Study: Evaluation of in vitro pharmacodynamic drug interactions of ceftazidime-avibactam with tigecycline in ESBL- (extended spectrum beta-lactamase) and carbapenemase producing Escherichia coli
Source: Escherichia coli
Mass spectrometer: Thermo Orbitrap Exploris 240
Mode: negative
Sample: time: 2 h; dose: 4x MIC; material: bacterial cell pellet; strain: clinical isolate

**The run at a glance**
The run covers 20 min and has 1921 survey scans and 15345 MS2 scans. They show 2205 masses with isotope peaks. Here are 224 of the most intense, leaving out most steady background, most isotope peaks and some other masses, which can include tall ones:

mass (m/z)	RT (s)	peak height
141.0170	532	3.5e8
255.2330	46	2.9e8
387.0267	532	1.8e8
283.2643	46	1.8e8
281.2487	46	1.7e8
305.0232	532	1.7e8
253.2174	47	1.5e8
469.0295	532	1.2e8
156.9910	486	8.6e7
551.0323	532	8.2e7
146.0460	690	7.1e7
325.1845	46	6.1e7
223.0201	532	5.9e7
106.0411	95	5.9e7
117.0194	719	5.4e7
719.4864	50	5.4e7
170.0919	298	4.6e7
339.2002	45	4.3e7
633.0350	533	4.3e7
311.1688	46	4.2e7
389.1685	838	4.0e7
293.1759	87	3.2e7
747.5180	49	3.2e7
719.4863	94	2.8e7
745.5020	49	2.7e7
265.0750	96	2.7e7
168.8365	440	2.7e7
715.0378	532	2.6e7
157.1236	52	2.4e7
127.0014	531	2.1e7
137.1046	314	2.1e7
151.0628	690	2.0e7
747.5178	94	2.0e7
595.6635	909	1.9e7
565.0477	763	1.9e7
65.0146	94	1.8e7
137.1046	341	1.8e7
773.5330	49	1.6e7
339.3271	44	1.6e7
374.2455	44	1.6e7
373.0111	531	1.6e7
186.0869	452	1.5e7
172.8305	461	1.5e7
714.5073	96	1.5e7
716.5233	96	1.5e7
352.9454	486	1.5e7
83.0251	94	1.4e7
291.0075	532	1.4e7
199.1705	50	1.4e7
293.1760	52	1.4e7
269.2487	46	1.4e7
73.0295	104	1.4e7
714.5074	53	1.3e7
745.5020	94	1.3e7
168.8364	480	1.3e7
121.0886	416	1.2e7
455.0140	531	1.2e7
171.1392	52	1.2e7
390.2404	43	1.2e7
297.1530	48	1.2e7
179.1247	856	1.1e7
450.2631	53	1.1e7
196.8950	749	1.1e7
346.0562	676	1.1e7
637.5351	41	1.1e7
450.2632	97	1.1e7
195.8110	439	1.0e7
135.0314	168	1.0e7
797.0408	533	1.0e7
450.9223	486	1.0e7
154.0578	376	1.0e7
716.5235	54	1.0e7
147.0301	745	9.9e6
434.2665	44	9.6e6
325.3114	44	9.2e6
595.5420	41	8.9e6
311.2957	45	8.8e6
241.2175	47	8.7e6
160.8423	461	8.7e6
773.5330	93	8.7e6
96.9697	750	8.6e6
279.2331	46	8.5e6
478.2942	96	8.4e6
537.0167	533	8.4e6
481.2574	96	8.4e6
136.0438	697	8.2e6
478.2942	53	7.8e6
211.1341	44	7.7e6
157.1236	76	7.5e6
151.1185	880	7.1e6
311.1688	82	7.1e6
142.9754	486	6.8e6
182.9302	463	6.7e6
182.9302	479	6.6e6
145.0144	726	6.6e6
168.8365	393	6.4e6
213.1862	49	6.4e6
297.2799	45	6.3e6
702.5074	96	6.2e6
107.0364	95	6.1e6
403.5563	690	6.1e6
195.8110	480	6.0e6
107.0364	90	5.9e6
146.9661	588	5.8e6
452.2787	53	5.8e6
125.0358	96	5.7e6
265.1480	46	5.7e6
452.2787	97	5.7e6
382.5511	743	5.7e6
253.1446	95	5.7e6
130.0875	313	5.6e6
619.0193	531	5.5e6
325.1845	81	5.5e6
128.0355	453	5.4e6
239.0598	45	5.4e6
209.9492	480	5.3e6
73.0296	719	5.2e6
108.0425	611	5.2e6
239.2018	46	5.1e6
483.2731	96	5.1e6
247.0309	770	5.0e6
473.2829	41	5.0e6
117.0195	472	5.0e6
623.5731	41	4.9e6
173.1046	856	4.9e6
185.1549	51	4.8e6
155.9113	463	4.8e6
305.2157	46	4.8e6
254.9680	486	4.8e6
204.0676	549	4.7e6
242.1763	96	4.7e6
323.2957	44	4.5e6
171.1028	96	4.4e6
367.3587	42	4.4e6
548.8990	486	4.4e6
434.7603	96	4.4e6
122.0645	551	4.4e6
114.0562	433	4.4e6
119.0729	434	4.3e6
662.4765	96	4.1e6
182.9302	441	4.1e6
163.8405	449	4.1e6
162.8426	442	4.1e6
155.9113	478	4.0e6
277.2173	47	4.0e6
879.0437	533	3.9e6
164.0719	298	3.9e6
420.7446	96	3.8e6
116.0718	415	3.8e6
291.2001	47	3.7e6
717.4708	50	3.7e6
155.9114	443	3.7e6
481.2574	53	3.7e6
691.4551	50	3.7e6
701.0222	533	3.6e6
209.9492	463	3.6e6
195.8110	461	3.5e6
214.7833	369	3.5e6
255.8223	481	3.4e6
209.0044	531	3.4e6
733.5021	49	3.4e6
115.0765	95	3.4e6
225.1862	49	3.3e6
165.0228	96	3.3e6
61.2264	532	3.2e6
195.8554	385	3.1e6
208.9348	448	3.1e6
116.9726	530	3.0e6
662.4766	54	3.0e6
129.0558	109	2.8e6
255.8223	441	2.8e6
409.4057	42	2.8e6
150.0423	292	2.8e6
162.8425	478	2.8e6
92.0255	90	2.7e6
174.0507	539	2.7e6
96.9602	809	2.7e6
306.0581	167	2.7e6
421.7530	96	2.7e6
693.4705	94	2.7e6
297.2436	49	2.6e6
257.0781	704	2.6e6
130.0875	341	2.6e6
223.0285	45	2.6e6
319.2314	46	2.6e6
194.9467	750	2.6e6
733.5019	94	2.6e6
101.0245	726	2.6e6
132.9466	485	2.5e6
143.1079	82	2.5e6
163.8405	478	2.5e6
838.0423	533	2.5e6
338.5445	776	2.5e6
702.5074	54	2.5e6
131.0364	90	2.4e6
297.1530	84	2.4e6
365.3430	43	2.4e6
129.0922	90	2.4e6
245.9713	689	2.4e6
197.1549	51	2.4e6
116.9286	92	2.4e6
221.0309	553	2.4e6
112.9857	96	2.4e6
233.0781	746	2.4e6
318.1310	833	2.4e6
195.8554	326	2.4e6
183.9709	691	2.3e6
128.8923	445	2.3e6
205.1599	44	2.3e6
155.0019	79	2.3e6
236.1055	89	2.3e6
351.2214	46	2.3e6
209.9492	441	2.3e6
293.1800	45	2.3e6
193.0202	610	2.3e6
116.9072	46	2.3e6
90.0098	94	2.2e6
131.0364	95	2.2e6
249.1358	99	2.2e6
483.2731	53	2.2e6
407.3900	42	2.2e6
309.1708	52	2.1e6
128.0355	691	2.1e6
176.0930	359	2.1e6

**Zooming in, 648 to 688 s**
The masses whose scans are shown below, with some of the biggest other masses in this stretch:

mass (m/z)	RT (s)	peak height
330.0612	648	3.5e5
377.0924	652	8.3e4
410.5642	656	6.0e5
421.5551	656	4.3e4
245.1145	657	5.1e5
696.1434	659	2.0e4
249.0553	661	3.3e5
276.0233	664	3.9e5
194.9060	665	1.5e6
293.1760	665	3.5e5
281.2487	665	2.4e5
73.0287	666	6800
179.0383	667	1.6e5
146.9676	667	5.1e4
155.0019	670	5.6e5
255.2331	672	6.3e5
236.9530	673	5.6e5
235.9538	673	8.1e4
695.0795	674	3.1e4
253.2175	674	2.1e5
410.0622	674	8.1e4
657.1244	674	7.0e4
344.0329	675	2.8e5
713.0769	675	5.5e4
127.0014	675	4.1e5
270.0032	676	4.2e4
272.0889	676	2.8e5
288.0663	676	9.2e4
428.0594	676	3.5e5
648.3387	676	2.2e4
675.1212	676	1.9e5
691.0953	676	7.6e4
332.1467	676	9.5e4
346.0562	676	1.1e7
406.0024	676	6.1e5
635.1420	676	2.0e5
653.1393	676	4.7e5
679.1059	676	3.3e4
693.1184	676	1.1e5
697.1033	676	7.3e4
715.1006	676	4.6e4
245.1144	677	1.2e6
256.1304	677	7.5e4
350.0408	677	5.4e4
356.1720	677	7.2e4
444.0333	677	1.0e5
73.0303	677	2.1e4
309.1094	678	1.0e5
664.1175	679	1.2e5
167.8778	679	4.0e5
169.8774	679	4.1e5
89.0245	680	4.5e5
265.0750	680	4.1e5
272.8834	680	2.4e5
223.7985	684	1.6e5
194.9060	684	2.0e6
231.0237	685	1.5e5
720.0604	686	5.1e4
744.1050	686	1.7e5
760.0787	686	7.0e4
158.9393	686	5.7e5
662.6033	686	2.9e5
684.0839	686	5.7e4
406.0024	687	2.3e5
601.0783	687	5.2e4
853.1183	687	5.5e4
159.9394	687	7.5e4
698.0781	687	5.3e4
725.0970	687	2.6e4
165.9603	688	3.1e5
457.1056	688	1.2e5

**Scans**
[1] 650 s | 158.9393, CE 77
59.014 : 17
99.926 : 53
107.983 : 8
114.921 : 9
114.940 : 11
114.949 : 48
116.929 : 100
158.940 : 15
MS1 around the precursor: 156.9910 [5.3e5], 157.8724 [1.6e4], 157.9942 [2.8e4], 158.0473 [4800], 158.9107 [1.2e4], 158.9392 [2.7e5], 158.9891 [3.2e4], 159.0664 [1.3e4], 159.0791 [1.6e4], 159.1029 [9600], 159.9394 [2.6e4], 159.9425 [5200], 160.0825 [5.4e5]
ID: Reads as inorganic or metal-containing ion. (p = 0.80)

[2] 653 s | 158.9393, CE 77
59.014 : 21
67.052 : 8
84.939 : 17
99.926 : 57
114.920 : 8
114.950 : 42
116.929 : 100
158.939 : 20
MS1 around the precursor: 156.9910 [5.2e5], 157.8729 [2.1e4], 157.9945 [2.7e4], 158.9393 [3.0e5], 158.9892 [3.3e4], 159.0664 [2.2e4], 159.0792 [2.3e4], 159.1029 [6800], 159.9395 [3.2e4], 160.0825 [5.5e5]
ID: Reads as inorganic or metal-containing ion. (p = 0.80)

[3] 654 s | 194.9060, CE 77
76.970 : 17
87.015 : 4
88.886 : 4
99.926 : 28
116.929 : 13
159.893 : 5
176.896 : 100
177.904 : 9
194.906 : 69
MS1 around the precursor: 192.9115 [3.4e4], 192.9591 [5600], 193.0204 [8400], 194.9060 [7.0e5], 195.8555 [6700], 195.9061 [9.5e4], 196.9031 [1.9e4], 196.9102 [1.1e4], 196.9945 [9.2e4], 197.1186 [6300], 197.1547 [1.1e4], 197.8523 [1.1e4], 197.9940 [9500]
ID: Reads as inorganic or metal-containing ion. (p = 0.80)

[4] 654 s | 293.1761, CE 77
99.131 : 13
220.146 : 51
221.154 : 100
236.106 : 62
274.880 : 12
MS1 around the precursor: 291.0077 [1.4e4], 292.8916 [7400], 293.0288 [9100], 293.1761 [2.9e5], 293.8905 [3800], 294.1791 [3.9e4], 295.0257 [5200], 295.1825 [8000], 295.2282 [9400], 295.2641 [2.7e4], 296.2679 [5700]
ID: Tentative formulas, best first: C17H25O4- 0.89.

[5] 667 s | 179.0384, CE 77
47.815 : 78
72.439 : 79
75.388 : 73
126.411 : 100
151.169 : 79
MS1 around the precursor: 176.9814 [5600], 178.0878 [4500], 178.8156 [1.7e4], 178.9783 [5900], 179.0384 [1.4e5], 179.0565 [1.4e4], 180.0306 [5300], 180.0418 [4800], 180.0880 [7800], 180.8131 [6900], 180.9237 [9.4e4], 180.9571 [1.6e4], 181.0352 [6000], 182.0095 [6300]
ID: Best ion formula, uncertain: C6H11O4S-. This ion alone may not settle the call. Some main peaks are unassigned, so the spectrum may be mixed.

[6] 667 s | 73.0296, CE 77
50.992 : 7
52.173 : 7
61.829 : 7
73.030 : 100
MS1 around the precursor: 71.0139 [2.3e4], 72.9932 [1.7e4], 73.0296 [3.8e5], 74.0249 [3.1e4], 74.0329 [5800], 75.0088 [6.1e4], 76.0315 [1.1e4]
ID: The ion is C3H5O2-. This scan alone may not settle the call.

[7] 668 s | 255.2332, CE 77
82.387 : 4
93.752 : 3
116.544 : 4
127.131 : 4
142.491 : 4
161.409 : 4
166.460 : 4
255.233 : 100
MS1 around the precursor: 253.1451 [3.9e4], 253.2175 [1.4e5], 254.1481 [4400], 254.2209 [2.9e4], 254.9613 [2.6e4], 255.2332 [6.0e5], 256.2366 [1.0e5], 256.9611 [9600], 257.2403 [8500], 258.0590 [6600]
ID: The ion is C16H31O2-. This scan alone may not settle the call.

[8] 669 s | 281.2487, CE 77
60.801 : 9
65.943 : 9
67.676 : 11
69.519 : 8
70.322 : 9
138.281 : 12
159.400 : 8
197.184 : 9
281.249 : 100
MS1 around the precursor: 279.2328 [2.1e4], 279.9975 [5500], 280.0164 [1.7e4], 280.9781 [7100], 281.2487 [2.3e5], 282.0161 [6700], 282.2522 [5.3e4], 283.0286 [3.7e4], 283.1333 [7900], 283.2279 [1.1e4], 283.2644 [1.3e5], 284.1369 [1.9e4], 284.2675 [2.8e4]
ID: The ion is C18H33O2-. This scan alone may not settle the call.

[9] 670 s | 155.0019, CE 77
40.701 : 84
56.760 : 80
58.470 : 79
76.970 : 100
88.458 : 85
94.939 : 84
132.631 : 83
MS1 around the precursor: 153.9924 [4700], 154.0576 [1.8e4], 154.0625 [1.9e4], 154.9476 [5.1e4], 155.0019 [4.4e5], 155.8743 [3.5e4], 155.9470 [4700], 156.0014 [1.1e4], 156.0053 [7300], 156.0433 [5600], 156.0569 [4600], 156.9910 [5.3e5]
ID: Best ion formula, uncertain: C3H7O5S-. This scan alone may not settle the call. Some main peaks are unassigned, so the spectrum may be mixed.

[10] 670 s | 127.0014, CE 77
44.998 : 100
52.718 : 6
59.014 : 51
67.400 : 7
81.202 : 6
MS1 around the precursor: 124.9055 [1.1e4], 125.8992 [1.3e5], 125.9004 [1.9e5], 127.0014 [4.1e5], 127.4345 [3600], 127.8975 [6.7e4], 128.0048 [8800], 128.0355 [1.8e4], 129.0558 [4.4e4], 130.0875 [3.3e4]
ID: Probably not a sample metabolite as such: salt cluster ion, C3H4O4Na-. (p = 0.97)

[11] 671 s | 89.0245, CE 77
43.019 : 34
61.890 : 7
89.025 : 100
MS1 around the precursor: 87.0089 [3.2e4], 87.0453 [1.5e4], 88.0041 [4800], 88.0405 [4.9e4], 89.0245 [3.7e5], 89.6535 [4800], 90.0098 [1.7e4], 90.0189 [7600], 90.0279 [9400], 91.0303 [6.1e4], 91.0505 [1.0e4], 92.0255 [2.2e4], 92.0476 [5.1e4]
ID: The ion is C3H5O3-. This scan alone may not settle the call. (p = 0.98).
Annotated peaks: 43.019: C2H3O- (CH2O2 lost); 89.025: C3H5O3- (precursor)

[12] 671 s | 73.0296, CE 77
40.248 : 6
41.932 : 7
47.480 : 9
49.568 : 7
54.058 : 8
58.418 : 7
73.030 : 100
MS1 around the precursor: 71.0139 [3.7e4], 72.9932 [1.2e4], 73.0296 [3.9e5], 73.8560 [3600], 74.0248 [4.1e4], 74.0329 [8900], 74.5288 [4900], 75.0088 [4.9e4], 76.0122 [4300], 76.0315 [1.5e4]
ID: The ion is C3H5O2-. This scan alone may not settle the call.

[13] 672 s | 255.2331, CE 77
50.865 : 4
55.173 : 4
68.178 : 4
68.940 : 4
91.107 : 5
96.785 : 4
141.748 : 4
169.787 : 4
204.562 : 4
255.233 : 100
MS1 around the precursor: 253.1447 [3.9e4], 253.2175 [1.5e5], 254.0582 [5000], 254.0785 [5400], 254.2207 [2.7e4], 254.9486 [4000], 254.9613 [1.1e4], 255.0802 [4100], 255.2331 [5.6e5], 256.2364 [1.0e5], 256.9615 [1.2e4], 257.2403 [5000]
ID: The ion is C16H31O2-. This scan alone may not settle the call.

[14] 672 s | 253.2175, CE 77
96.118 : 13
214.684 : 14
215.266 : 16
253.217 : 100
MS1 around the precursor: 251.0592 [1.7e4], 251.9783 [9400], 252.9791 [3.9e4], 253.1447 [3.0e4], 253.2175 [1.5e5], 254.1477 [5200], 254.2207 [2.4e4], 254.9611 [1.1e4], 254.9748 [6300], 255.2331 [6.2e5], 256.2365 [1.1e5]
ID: Best ion formula, uncertain: C16H29O2-. This scan alone may not settle the call.

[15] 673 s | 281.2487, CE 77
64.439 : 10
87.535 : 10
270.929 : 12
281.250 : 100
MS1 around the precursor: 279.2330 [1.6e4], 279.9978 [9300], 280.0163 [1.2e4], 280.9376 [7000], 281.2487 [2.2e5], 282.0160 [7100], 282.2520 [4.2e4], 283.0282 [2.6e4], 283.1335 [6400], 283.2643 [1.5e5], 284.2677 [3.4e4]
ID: The ion is C18H33O2-. This scan alone may not settle the call.

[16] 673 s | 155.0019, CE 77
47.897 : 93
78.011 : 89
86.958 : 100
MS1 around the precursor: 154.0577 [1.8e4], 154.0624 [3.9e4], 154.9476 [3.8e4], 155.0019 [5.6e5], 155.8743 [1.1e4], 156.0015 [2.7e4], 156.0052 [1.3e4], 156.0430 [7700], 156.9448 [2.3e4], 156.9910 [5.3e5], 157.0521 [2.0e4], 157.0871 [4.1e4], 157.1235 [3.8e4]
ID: Best ion formula, uncertain: C3H7O5S-. This scan alone may not settle the call.

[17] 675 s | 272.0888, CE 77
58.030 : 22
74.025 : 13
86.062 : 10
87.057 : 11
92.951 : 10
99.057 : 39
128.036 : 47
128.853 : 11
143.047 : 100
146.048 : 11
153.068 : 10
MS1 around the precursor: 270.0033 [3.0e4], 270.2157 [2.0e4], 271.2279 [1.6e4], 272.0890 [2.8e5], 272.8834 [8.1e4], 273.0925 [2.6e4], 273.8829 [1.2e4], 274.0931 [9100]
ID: The ion is C10H14N3O6-. (p = 1.00).
Annotated peaks: 58.030: C2H4NO-; 74.025: C2H4NO2-; 86.062: C4H8NO-; 87.057: C3H7N2O-; 99.057: C4H7N2O-; 128.036: C5H6NO3-; 143.047: C5H7N2O3-

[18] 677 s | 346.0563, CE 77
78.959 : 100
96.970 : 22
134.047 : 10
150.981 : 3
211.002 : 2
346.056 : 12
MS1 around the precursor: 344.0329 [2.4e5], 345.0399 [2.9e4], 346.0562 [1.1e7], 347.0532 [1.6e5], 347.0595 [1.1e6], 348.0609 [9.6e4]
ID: [M-H]-, C10H14N5O7P, Nc1ncnc2c1ncn2C1OC(COP(=O)(O)O)C(O)C1O, adenosine 5'-monophosphate [level 2] Could also be 3'-AMP (Nc1ncnc2c1ncn2C1OC(CO)C(OP(=O)(O)O)C1O).
Annotated peaks: 78.959: O3P-; 96.970: H2O4P-; 134.047: C5H4N5-; 150.981: C3H4O5P-; 211.002: C5H8O7P-; 346.056: C10H13N5O7P- (precursor)

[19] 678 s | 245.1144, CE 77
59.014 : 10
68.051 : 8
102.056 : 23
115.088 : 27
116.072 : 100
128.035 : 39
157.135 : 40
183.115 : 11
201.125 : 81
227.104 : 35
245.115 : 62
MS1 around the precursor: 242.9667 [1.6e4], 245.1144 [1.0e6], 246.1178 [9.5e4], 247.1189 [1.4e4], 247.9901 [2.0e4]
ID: [M-H]-, C10H18N2O5, CC(C)C(N)C(=O)NC(CCC(=O)O)C(=O)O, Val-Glu [level 2].
Annotated peaks: 59.014: C2H3O2- acetate or sugar cross-ring ion; 102.056: C4H8NO2-; 115.088: C5H11N2O- (*NC(=O)C(N)C(C)C); 116.072: C5H10NO2-; 128.035: C5H6NO3-; 157.135: C8H17N2O- (C2O4 lost); 183.115: C9H15N2O2- (CH2O3 lost); 201.125: C9H17N2O3- (CO2 lost); 227.104: C10H15N2O4- (H2O lost); 245.115: C10H17N2O5- (precursor)

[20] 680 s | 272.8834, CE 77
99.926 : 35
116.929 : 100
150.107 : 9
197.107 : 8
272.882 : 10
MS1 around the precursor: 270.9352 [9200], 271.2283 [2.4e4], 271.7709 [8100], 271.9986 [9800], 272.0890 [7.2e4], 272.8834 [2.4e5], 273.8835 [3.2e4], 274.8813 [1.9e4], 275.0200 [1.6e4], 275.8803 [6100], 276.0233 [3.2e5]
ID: Reads as inorganic or metal-containing ion. (p = 0.65)

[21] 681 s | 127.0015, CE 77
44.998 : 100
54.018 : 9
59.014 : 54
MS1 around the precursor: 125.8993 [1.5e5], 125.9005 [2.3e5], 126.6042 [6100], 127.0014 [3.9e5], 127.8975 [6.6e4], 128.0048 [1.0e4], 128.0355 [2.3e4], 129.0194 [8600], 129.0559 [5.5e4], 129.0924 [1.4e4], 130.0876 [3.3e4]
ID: Probably not a sample metabolite as such: salt cluster ion, C3H4O4Na-. This scan alone may not settle the call. (p = 0.94)

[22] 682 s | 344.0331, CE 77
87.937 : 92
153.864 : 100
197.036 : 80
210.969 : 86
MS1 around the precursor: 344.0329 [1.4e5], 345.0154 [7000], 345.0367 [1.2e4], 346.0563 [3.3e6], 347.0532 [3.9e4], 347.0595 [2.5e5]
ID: Reads as inorganic or metal-containing ion. (p = 0.65)

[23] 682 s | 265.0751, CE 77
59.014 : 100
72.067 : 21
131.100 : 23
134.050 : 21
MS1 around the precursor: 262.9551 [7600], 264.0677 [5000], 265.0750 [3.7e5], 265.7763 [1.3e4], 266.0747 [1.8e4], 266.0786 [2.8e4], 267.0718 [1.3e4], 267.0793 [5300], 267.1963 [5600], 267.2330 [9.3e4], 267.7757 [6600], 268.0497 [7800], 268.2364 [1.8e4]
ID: Best ion formula, uncertain: C10H17O6S-. This scan alone may not settle the call. (p = 0.86).
Annotated peaks: 59.014: C2H3O2-

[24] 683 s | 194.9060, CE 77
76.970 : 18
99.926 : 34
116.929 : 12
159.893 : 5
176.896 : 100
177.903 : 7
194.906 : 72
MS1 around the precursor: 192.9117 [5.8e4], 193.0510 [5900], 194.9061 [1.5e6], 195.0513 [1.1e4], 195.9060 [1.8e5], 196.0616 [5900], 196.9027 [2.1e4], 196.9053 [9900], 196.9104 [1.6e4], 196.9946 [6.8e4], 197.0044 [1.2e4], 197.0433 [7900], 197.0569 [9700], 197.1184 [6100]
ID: Reads as inorganic or metal-containing ion. (p = 0.80)

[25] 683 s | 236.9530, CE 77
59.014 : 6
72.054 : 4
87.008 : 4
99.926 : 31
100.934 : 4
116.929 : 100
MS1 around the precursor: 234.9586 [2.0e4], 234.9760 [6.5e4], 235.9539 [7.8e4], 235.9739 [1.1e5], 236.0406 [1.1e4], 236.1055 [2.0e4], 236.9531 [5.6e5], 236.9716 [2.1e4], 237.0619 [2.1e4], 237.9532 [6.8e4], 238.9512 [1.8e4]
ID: Reads as inorganic or metal-containing ion. This scan alone may not settle the call. (p = 0.78)

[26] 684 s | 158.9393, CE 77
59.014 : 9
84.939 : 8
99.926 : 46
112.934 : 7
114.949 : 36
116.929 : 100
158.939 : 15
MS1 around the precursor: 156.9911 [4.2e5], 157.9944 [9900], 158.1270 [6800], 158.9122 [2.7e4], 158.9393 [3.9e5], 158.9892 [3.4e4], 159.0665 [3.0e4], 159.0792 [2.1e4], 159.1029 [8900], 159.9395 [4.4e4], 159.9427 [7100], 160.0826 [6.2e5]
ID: Reads as inorganic or metal-containing ion. (p = 0.80)

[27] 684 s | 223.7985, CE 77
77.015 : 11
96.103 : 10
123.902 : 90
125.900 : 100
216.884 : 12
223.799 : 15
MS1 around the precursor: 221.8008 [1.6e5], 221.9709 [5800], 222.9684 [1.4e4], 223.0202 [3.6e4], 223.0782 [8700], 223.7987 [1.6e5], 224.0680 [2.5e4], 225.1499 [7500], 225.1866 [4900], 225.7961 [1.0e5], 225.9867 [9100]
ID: Reads as inorganic or metal-containing ion. (p = 0.65)

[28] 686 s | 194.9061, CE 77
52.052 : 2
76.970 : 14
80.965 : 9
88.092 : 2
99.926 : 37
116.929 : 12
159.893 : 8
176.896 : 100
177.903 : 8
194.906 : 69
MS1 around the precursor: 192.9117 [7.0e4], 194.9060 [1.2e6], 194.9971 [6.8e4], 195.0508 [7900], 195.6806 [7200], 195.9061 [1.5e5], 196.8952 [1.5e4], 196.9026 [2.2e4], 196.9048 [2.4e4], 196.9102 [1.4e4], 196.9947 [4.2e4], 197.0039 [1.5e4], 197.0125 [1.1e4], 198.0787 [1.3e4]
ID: Reads as inorganic or metal-containing ion. (p = 0.80)

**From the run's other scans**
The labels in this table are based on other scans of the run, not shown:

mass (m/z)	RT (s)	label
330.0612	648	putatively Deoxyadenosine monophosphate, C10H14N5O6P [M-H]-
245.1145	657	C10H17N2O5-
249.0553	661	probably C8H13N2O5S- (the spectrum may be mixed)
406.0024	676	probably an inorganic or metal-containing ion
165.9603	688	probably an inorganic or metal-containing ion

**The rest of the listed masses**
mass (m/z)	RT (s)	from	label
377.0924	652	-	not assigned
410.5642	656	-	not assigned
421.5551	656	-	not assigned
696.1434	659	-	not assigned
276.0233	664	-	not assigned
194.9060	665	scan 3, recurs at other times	probably an inorganic or metal-containing ion (perhaps background, or a peak's tail)
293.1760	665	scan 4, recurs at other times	not assigned (perhaps background, or a peak's tail)
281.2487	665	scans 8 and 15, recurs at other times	probably C18H33O2- (perhaps background, or a peak's tail)
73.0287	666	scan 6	probably C3H5O2-
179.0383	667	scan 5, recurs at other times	tentatively C6H11O4S- (the spectrum may be mixed) (perhaps background, or a peak's tail)
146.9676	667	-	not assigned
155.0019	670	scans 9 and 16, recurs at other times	tentatively C3H7O5S- (the spectrum may be mixed) (perhaps background, or a peak's tail)
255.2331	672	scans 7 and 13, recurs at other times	probably C16H31O2- (perhaps background, or a peak's tail)
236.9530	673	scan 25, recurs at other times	probably an inorganic or metal-containing ion (perhaps background, or a peak's tail)
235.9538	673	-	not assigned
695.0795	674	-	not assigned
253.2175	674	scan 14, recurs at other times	tentatively C16H29O2- (perhaps background, or a peak's tail)
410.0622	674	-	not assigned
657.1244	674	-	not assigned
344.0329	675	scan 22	probably an inorganic or metal-containing ion
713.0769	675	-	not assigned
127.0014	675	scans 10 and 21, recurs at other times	probably a salt cluster ion (perhaps background, or a peak's tail)
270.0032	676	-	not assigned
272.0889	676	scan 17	C10H14N3O6-
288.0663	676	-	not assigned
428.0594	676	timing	probably [M-H+CH3COONa]- of the molecule that gives 346.0562 (putatively adenosine 5'-monophosphate or an isomer)
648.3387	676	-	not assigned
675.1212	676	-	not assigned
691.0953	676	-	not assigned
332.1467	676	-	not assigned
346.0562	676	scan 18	putatively adenosine 5'-monophosphate or an isomer, C10H14N5O7P [M-H]-
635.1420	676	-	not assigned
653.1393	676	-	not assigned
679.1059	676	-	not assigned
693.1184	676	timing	probably [2M-H]- of the molecule that gives 346.0562 (putatively adenosine 5'-monophosphate or an isomer)
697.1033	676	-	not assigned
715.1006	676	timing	probably [2M+Na-2H]- of the molecule that gives 346.0562 (putatively adenosine 5'-monophosphate or an isomer)
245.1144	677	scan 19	putatively Val-Glu, C10H18N2O5 [M-H]-
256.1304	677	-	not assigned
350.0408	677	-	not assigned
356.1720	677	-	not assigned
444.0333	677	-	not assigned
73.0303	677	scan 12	probably C3H5O2-
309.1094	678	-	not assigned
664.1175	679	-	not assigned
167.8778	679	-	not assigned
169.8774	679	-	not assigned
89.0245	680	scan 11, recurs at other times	probably C3H5O3- (perhaps background, or a peak's tail)
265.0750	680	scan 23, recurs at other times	tentatively C10H17O6S- (perhaps background, or a peak's tail)
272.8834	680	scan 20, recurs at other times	probably an inorganic or metal-containing ion (perhaps background, or a peak's tail)
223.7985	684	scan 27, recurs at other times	probably an inorganic or metal-containing ion (perhaps background, or a peak's tail)
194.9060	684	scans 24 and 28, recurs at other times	probably an inorganic or metal-containing ion (perhaps background, or a peak's tail)
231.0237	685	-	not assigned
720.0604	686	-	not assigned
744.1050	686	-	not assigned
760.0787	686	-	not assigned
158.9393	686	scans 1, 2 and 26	probably an inorganic or metal-containing ion
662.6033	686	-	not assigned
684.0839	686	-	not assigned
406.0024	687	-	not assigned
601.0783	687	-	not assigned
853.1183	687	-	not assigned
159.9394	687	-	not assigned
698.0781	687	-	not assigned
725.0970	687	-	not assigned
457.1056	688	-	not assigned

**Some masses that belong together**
- At 676 s, 4 masses probably come from one molecule, putatively adenosine 5'-monophosphate or an isomer (C10H14N5O7P): 346.0562 [M-H]-, 428.0594 [M-H+CH3COONa]-, 693.1184 [2M-H]- and 715.1006 [2M+Na-2H]-.